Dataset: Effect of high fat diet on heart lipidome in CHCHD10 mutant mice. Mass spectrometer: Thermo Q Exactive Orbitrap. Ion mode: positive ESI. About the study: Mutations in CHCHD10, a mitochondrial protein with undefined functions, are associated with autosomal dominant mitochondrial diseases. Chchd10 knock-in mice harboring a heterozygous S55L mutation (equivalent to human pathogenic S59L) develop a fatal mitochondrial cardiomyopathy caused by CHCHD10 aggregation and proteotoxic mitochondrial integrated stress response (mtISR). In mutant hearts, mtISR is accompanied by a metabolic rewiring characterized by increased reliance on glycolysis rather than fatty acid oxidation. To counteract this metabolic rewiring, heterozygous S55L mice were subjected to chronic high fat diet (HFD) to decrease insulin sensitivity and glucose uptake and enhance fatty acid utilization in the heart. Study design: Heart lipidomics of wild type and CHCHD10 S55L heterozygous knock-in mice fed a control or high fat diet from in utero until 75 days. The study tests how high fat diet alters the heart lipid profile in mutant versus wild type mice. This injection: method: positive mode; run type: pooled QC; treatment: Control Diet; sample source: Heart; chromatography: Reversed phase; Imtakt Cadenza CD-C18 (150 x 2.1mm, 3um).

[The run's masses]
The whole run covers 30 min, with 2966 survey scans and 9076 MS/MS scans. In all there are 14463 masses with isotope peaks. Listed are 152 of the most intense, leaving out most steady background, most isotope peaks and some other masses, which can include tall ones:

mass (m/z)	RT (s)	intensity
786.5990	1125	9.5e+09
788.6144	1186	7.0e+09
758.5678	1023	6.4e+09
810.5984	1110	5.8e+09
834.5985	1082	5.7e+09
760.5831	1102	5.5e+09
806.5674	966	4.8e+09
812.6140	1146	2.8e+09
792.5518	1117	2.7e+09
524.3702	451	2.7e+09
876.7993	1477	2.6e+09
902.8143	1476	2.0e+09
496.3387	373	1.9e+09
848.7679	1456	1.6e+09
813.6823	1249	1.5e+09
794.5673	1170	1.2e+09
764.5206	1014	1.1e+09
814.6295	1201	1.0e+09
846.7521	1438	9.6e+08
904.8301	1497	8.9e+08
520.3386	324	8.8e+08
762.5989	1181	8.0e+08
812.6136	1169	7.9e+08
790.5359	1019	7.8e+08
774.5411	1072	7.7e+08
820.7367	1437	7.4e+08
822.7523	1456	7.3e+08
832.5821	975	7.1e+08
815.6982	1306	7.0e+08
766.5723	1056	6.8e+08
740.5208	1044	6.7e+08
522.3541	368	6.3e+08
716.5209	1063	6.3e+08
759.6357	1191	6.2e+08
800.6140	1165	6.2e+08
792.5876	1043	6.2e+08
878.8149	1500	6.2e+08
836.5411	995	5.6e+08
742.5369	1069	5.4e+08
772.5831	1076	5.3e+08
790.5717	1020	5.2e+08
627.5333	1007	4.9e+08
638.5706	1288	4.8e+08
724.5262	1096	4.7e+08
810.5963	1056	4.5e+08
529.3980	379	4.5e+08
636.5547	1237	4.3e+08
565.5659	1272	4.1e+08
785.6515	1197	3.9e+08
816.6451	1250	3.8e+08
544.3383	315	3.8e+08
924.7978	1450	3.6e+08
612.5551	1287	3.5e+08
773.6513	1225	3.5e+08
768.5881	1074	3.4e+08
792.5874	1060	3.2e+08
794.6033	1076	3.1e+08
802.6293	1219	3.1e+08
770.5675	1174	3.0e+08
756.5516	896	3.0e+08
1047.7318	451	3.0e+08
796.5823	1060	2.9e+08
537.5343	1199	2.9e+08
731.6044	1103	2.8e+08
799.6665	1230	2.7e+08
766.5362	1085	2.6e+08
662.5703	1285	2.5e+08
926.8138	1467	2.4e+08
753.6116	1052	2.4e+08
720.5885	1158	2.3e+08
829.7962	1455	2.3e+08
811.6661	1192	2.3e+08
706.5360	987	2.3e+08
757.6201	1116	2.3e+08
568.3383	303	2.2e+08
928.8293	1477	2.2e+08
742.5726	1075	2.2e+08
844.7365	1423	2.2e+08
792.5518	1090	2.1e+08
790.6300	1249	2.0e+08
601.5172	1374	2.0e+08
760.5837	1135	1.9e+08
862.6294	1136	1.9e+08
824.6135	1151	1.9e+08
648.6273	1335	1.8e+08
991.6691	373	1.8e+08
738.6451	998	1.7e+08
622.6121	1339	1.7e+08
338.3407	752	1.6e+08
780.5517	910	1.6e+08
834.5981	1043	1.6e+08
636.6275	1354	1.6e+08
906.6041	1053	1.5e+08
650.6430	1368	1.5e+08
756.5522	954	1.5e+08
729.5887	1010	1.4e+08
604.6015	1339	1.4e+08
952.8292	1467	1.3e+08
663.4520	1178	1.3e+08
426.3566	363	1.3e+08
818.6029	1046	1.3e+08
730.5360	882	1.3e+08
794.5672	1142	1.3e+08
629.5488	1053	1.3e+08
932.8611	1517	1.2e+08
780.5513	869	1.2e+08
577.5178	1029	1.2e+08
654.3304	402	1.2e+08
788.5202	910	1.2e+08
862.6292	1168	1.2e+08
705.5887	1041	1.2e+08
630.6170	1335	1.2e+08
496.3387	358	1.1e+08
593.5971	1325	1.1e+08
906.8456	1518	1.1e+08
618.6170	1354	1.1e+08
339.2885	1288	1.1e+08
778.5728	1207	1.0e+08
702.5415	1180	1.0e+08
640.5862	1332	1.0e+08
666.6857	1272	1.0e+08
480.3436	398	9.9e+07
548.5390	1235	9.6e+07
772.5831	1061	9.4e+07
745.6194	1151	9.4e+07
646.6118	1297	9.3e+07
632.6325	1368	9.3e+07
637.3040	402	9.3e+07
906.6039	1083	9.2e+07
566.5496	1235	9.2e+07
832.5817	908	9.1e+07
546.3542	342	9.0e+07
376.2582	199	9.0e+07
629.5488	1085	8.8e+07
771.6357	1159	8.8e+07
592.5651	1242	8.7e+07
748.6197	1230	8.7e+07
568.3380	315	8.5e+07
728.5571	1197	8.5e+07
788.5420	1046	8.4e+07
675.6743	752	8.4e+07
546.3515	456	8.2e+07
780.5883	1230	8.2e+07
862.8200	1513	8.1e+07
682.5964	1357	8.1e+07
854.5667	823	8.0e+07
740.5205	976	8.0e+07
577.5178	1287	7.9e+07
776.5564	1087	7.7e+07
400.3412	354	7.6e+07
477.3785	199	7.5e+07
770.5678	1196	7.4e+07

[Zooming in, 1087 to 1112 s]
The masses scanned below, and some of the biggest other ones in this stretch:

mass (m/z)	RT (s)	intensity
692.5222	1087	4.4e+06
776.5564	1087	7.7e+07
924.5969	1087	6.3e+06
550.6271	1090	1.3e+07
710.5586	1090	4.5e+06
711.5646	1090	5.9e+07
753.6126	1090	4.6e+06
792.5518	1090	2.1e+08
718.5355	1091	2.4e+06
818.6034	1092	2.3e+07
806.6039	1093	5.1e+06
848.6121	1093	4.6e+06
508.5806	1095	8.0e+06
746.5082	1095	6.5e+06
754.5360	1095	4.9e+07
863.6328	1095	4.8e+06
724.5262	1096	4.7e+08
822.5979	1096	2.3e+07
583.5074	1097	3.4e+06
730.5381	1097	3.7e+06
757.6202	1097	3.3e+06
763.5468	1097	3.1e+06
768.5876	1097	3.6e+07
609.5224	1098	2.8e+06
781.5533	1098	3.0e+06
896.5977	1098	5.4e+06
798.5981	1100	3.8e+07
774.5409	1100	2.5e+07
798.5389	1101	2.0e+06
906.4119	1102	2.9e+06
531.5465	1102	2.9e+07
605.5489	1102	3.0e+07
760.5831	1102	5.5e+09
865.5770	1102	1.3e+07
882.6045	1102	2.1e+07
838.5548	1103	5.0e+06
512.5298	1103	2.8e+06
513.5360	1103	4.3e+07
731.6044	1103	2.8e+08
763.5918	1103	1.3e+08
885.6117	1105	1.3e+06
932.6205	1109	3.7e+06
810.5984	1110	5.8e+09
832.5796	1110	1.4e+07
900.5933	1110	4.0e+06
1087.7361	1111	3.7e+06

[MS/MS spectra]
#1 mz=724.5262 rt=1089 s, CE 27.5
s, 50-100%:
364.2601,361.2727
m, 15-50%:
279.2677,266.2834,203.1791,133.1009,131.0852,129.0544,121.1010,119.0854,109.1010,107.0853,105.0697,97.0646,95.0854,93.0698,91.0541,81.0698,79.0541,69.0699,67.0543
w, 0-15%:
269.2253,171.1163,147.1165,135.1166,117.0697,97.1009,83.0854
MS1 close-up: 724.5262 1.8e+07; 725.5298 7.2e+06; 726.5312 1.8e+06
Ion formula C41H75NO7P+; adduct and structure open. Confidence 1.00. Class: Glycerophospholipids.
Peak assignments:
- 67.0543 = C5H7+
- 69.0699 = C5H9+
- 79.0541 = C6H7+
- 81.0698 = C6H9+
- 83.0854 = C6H11+
- 91.0541 = C7H7+
- 93.0698 = C7H9+
- 95.0854 = C7H11+
- 97.0646 = C6H9O+
- 97.1009 = C7H13+
- 105.0697 = C8H9+
- 107.0853 = C8H11+
- 109.1010 = C8H13+
- 117.0697 = C9H9+
- 119.0854 = C9H11+
- 121.1010 = C9H13+
- 129.0544 = C6H9O3+
- 131.0852 = C10H11+
- 133.1009 = C10H13+
- 135.1166 = C10H15+
- 147.1165 = C11H15+
- 171.1163 = C13H15+
- 203.1791 = C15H23+
- 266.2834 = C18H36N+
- 269.2253 = C20H29+
- 279.2677 = C19H35O+
- 361.2727 = C23H37O3+
- 364.2601 = C18H39NO4P+

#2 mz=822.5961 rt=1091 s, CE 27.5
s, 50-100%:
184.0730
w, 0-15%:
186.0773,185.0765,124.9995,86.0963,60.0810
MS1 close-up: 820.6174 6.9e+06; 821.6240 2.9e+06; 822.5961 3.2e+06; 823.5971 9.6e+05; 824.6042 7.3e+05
Ion formula C47H85NO8P+; adduct and structure open. Confidence 0.99. Class: Glycerophospholipids.

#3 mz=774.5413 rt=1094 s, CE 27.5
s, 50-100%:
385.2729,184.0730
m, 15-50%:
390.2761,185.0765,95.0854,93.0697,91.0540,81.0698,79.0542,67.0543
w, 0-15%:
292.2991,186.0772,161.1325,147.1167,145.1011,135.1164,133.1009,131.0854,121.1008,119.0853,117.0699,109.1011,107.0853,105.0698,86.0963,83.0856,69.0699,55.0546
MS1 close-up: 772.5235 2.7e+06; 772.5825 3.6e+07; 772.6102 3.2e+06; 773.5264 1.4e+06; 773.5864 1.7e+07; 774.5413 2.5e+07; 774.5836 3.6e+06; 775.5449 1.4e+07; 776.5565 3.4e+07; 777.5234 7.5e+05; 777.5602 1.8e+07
Ion formula C45H77NO7P+; adduct and structure open. Confidence 0.99. Class: Glycerophospholipids.
Peak assignments:
- 55.0546 = C4H7+
- 67.0543 = C5H7+
- 69.0699 = C5H9+
- 79.0542 = C6H7+
- 81.0698 = C6H9+
- 83.0856 = C6H11+
- 86.0963 = C5H12N+
- 91.0540 = C7H7+
- 93.0697 = C7H9+
- 95.0854 = C7H11+
- 105.0698 = C8H9+
- 107.0853 = C8H11+
- 109.1011 = C8H13+
- 117.0699 = C9H9+
- 119.0853 = C9H11+
- 121.1008 = C9H13+
- 131.0854 = C10H11+
- 133.1009 = C10H13+
- 135.1164 = C10H15+
- 145.1011 = C11H13+
- 147.1167 = C11H15+
- 161.1325 = C12H17+
- 292.2991 = C20H38N+
- 385.2729 = C25H37O3+
- 390.2761 = C20H41NO4P+

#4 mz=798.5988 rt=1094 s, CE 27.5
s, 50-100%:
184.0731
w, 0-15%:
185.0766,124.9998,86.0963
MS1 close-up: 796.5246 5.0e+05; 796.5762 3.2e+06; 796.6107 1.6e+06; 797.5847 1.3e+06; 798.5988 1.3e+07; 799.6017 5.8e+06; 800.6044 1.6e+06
Ion formula probably C45H85NO8P+.

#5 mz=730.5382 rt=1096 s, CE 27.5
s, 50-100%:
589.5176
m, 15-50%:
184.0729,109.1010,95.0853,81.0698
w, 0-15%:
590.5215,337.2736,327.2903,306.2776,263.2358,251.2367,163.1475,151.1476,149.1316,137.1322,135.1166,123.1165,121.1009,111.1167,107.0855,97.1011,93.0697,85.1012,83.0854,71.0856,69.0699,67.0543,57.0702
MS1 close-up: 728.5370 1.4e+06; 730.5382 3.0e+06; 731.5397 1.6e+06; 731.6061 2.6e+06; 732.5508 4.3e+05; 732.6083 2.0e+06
Ion formula C40H77NO8P+; adduct and structure open. Confidence 1.00. Class: Glycerophospholipids.
Peak assignments:
- 57.0702 = C4H9+
- 67.0543 = C5H7+
- 69.0699 = C5H9+
- 71.0856 = C5H11+
- 81.0698 = C6H9+
- 83.0854 = C6H11+
- 85.1012 = C6H13+
- 95.0853 = C7H11+
- 97.1011 = C7H13+
- 109.1010 = C8H13+
- 111.1167 = C8H15+
- 121.1009 = C9H13+
- 123.1165 = C9H15+
- 135.1166 = C10H15+
- 137.1322 = C10H17+
- 263.2358 = C18H31O+
- 306.2776 = C20H36NO+
- 589.5176 = C38H69O4+

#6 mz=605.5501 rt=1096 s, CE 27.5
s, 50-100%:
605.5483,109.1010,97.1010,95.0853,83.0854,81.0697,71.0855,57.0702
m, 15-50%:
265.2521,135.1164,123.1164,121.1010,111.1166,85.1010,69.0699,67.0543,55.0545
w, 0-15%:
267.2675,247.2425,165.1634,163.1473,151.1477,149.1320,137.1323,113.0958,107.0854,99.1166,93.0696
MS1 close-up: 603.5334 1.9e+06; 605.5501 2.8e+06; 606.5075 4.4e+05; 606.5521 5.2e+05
Ion formula C39H73O4+; adduct and structure open. Confidence 1.00. Class: Glycerolipids.
Peak assignments:
- 55.0545 = C4H7+
- 57.0702 = C4H9+
- 67.0543 = C5H7+
- 69.0699 = C5H9+
- 71.0855 = C5H11+
- 81.0697 = C6H9+
- 83.0854 = C6H11+
- 85.1010 = C6H13+
- 93.0696 = C7H9+
- 95.0853 = C7H11+
- 97.1010 = C7H13+
- 99.1166 = C7H15+
- 107.0854 = C8H11+
- 109.1010 = C8H13+
- 111.1166 = C8H15+
- 113.0958 = C7H13O+
- 121.1010 = C9H13+
- 123.1164 = C9H15+
- 135.1164 = C10H15+
- 137.1323 = C10H17+
- 149.1320 = C11H17+
- 151.1477 = C11H19+
- 163.1473 = C12H19+
- 165.1634 = C12H21+
- 247.2425 = C18H31+
- 265.2521 = C18H33O+
- 267.2675 = C18H35O+
- 605.5483 = precursor

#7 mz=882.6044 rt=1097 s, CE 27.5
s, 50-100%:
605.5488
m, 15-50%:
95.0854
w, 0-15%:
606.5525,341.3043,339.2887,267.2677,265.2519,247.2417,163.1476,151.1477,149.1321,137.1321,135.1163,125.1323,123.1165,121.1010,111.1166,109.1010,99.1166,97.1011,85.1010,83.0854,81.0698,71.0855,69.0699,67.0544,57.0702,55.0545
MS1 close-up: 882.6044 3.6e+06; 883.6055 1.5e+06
phosphatidylinositol; PI 36:1; C45H85O13P; [M+NH4]+. Sum composition; the individual chains are not resolved.
Peak assignments:
- 57.0702 = C4H9+
- 67.0544 = C5H7+
- 69.0699 = C5H9+
- 71.0855 = C5H11+
- 81.0698 = C6H9+
- 83.0854 = C6H11+
- 85.1010 = C6H13+
- 95.0854 = C7H11+
- 97.1011 = C7H13+
- 109.1010 = C8H13+
- 111.1166 = C8H15+
- 123.1165 = C9H15+
- 265.2519 = C18H33O+
- 267.2677 = C18H35O+
- 605.5488 = C39H73O4+

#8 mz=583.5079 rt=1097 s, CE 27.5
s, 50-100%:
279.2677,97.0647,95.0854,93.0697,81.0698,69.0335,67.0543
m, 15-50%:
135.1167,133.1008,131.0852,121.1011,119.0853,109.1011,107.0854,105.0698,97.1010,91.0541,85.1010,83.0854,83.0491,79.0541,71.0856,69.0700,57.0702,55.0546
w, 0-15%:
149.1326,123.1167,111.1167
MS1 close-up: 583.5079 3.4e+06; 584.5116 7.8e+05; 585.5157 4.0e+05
Formula candidates: C39H67O3+ 0.89. If right, neutral C39H66O3, [M+H]+. Assuming C39H67O3+: fragments: 279.2677 C19H35O+, 149.1326 C11H17+, 135.1167 C10H15+, 133.1008 C10H13+, 131.0852 C10H11+, 123.1167 C9H15+, 121.1011 C9H13+, 119.0853 C9H11+, 111.1167 C8H15+, 109.1011 C8H13+, 107.0854 C8H11+, 105.0698 C8H9+, 97.1010 C7H13+, 97.0647 C6H9O+, 95.0854 C7H11+, 93.0697 C7H9+, 91.0541 C7H7+, 85.1010 C6H13+, 83.0854 C6H11+, 83.0491 C5H7O+, 81.0698 C6H9+, 79.0541 C6H7+, 71.0856 C5H11+, 69.0700 C5H9+, 69.0335 C4H5O+, 67.0543 C5H7+, 57.0702 C4H9+, 55.0546 C4H7+.

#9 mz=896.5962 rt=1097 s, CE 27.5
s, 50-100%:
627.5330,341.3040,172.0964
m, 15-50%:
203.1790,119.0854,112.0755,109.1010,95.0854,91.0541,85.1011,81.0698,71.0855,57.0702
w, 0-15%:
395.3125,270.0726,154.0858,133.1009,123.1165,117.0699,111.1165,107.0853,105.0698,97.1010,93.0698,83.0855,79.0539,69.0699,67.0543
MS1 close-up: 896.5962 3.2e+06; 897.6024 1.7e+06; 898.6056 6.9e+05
By mass alone: 172.0964 C8H14NO3+, 154.0858 C8H12NO2+, 133.1009 C10H13+, 123.1165 C9H15+, 119.0854 C9H11+, 117.0699 C9H9+, 112.0755 C6H10NO+, 111.1165 C8H15+, 109.1010 C8H13+, 107.0853 C8H11+, 105.0698 C8H9+, 97.1010 C7H13+, 95.0854 C7H11+, 93.0698 C7H9+, 91.0541 C7H7+, 85.1011 C6H13+, 83.0855 C6H11+, 81.0698 C6H9+, 79.0539 C6H7+, 71.0855 C5H11+, 69.0699 C5H9+, 67.0543 C5H7+, 57.0702 C4H9+.

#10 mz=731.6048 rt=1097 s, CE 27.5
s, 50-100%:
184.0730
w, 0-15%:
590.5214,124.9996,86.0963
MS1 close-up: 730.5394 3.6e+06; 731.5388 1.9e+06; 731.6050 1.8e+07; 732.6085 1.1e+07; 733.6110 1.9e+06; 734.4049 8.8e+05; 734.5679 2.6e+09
Ion formula C41H84N2O6P+; adduct and structure open. Confidence 1.00. Class: Sphingolipids.

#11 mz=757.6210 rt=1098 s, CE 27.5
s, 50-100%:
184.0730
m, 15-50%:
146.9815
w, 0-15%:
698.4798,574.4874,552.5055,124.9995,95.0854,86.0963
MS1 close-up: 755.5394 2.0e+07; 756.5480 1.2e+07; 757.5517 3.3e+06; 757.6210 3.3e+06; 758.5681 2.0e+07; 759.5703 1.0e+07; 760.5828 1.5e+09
Lipid SM 38:2;O2 (C43H85N2O6P, [M+H]+); chains and positions are not fixed. Confidence 0.99.
Peak assignments:
- 86.0963 = C5H12N+

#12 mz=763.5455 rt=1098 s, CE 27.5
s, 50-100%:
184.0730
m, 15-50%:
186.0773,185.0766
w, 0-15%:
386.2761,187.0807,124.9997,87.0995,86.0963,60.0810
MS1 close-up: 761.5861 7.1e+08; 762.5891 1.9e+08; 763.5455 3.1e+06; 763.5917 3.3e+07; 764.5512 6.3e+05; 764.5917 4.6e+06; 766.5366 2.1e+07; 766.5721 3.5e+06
Ion formula probably C44H77NO7P+. Confidence 0.76. Class: Glycerophospholipids. The selected precursor is its M+1 isotope peak. The spectrum may be mixed.

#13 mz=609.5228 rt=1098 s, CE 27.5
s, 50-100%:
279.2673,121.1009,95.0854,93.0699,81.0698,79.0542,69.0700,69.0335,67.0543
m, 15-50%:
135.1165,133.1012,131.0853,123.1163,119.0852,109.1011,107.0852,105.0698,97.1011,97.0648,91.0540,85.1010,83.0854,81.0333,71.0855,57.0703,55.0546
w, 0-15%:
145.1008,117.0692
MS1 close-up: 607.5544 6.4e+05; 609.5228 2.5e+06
Ion formula probably C41H69O3+. This ion alone may not settle the call. Confidence 0.78.
Peak assignments:
- 55.0546 = C4H7+
- 57.0703 = C4H9+
- 67.0543 = C5H7+
- 69.0335 = C4H5O+
- 69.0700 = C5H9+
- 71.0855 = C5H11+
- 79.0542 = C6H7+
- 81.0333 = C5H5O+
- 81.0698 = C6H9+
- 83.0854 = C6H11+
- 85.1010 = C6H13+
- 91.0540 = C7H7+
- 93.0699 = C7H9+
- 95.0854 = C7H11+
- 97.0648 = C6H9O+
- 97.1011 = C7H13+
- 105.0698 = C8H9+
- 107.0852 = C8H11+
- 109.1011 = C8H13+
- 117.0692 = C9H9+
- 119.0852 = C9H11+
- 121.1009 = C9H13+
- 123.1163 = C9H15+
- 131.0853 = C10H11+
- 133.1012 = C10H13+
- 135.1165 = C10H15+
- 145.1008 = C11H13+
- 279.2673 = C19H35O+

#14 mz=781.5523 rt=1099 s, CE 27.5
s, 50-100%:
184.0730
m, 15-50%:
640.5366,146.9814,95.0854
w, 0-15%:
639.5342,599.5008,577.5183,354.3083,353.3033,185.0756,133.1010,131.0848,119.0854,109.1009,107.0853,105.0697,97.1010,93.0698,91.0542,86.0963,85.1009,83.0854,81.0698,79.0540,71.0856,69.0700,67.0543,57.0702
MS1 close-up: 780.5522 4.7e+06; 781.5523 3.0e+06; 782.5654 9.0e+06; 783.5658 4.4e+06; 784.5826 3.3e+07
Ion formula C44H79NO8P+; adduct and structure open. Confidence 0.95. Class: Glycerophospholipids. The selected precursor is its M+1 isotope peak.

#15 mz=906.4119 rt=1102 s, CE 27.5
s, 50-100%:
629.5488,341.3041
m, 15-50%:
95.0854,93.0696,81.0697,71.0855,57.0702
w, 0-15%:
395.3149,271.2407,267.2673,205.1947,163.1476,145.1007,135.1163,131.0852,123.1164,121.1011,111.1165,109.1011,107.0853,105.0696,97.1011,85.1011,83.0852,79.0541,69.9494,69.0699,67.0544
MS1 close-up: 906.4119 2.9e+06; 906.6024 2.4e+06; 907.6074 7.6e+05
By mass alone: 135.1163 C10H15+, 123.1164 C9H15+, 121.1011 C9H13+, 111.1165 C8H15+, 109.1011 C8H13+, 107.0853 C8H11+, 105.0696 C8H9+, 97.1011 C7H13+, 95.0854 C7H11+, 93.0696 C7H9+, 85.1011 C6H13+, 83.0852 C6H11+, 81.0697 C6H9+, 79.0541 C6H7+, 71.0855 C5H11+, 69.0699 C5H9+, 67.0544 C5H7+, 57.0702 C4H9+.

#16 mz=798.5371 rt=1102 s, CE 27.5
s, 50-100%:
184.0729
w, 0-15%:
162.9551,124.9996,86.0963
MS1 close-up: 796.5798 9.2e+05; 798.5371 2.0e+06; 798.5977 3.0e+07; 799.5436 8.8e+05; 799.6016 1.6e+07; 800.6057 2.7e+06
Probably PC 34:1, C42H82NO8P, as [M+K]+. This ion alone may not settle the call. Confidence 0.81. The spectrum may be mixed.
Peak assignments:
- 86.0963 = C5H12N+

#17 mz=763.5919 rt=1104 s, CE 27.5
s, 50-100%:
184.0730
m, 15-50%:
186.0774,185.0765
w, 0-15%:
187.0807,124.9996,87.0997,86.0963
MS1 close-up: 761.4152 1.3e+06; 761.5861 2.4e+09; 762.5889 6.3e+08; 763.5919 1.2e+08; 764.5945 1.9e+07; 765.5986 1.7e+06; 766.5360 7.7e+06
Ion formula probably C41H84N2O8P+. Confidence 0.68.
Peak assignments:
- 86.0963 = C5H12N+

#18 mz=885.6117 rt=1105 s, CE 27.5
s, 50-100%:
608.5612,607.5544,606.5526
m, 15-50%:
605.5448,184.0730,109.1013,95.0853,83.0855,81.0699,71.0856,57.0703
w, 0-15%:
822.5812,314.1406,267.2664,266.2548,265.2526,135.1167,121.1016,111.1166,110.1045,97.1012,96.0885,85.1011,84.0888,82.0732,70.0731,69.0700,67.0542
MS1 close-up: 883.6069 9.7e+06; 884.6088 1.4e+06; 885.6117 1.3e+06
By mass alone: 135.1167 C10H15+, 121.1016 C9H13+, 111.1166 C8H15+, 109.1013 C8H13+, 97.1012 C7H13+, 95.0853 C7H11+, 85.1011 C6H13+, 83.0855 C6H11+, 81.0699 C6H9+, 71.0856 C5H11+, 69.0700 C5H9+, 67.0542 C5H7+, 57.0703 C4H9+.

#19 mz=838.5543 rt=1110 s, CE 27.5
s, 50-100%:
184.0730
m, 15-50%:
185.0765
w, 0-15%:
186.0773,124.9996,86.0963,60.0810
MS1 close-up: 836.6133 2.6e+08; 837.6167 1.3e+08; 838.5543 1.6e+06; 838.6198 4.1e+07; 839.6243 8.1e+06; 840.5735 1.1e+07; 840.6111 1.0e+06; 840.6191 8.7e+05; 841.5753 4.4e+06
Ion formula probably C44H82NNaO10P+. Confidence 0.88. Class: Glycerophospholipids. This ion alone may not settle the call. The spectrum may be mixed.
Peak assignments:
- 86.0963 = C5H12N+

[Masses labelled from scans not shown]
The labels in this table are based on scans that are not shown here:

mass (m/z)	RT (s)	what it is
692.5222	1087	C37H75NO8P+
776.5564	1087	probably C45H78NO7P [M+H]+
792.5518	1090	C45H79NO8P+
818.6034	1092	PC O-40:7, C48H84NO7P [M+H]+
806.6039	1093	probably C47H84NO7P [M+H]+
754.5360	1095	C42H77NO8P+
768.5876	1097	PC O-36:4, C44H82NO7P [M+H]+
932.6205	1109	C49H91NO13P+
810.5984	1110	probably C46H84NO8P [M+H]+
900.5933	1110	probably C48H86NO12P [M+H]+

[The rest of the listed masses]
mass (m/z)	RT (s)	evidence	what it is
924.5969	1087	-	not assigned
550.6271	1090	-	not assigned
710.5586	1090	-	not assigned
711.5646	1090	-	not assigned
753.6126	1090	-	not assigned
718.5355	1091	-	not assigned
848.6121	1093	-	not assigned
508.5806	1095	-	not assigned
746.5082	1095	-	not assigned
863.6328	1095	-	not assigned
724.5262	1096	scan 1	C41H75NO7P+
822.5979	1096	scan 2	C47H85NO8P+
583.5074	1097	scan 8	not assigned
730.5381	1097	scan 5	C40H77NO8P+
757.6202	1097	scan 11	SM 38:2;O2, C43H85N2O6P [M+H]+
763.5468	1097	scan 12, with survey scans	probably an isotope peak of 762.5443
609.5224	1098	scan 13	tentatively C41H69O3+
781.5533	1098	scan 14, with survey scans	probably an isotope peak of 780.5518
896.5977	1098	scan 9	not assigned
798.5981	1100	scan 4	tentatively C45H85NO8P+
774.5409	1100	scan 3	C45H77NO7P+
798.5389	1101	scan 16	likely PC 34:1, C42H82NO8P [M+K]+ (the spectrum may be mixed)
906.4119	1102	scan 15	not assigned
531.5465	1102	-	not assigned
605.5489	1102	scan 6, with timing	C39H73O4+, probably an in-source fragment of the molecule that gives 882.6045 (PI 36:1)
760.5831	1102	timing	probably [M+H]+ of the molecule that gives 798.5389 (likely PC 34:1)
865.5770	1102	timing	probably [M+H]+ of the molecule that gives 882.6045 (PI 36:1)
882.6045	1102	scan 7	PI 36:1, C45H85O13P [M+NH4]+
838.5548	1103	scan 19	tentatively C44H82NNaO10P+ (the spectrum may be mixed)
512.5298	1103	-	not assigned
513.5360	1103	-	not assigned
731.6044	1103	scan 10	C41H84N2O6P+
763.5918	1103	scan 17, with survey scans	probably an isotope peak of 760.5831, and not the ion that its scan alone suggests
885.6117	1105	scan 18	not assigned
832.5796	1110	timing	probably [M+Na]+ of the molecule that gives 810.5984 (C46H84NO8P)
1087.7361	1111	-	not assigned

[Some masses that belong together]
- At 1101 s, 2 masses probably come from one molecule, likely PC 34:1 (C42H82NO8P): 798.5389 [M+K]+ and 760.5831 [M+H]+.
- At 1102 s, 3 masses probably come from one molecule, PI 36:1 (C45H85O13P): 882.6045 [M+NH4]+, 865.5770 [M+H]+ and 605.5489 fragment.
- At 1110 s, 2 masses probably come from one molecule, C46H84NO8P: 810.5984 [M+H]+ and 832.5796 [M+Na]+.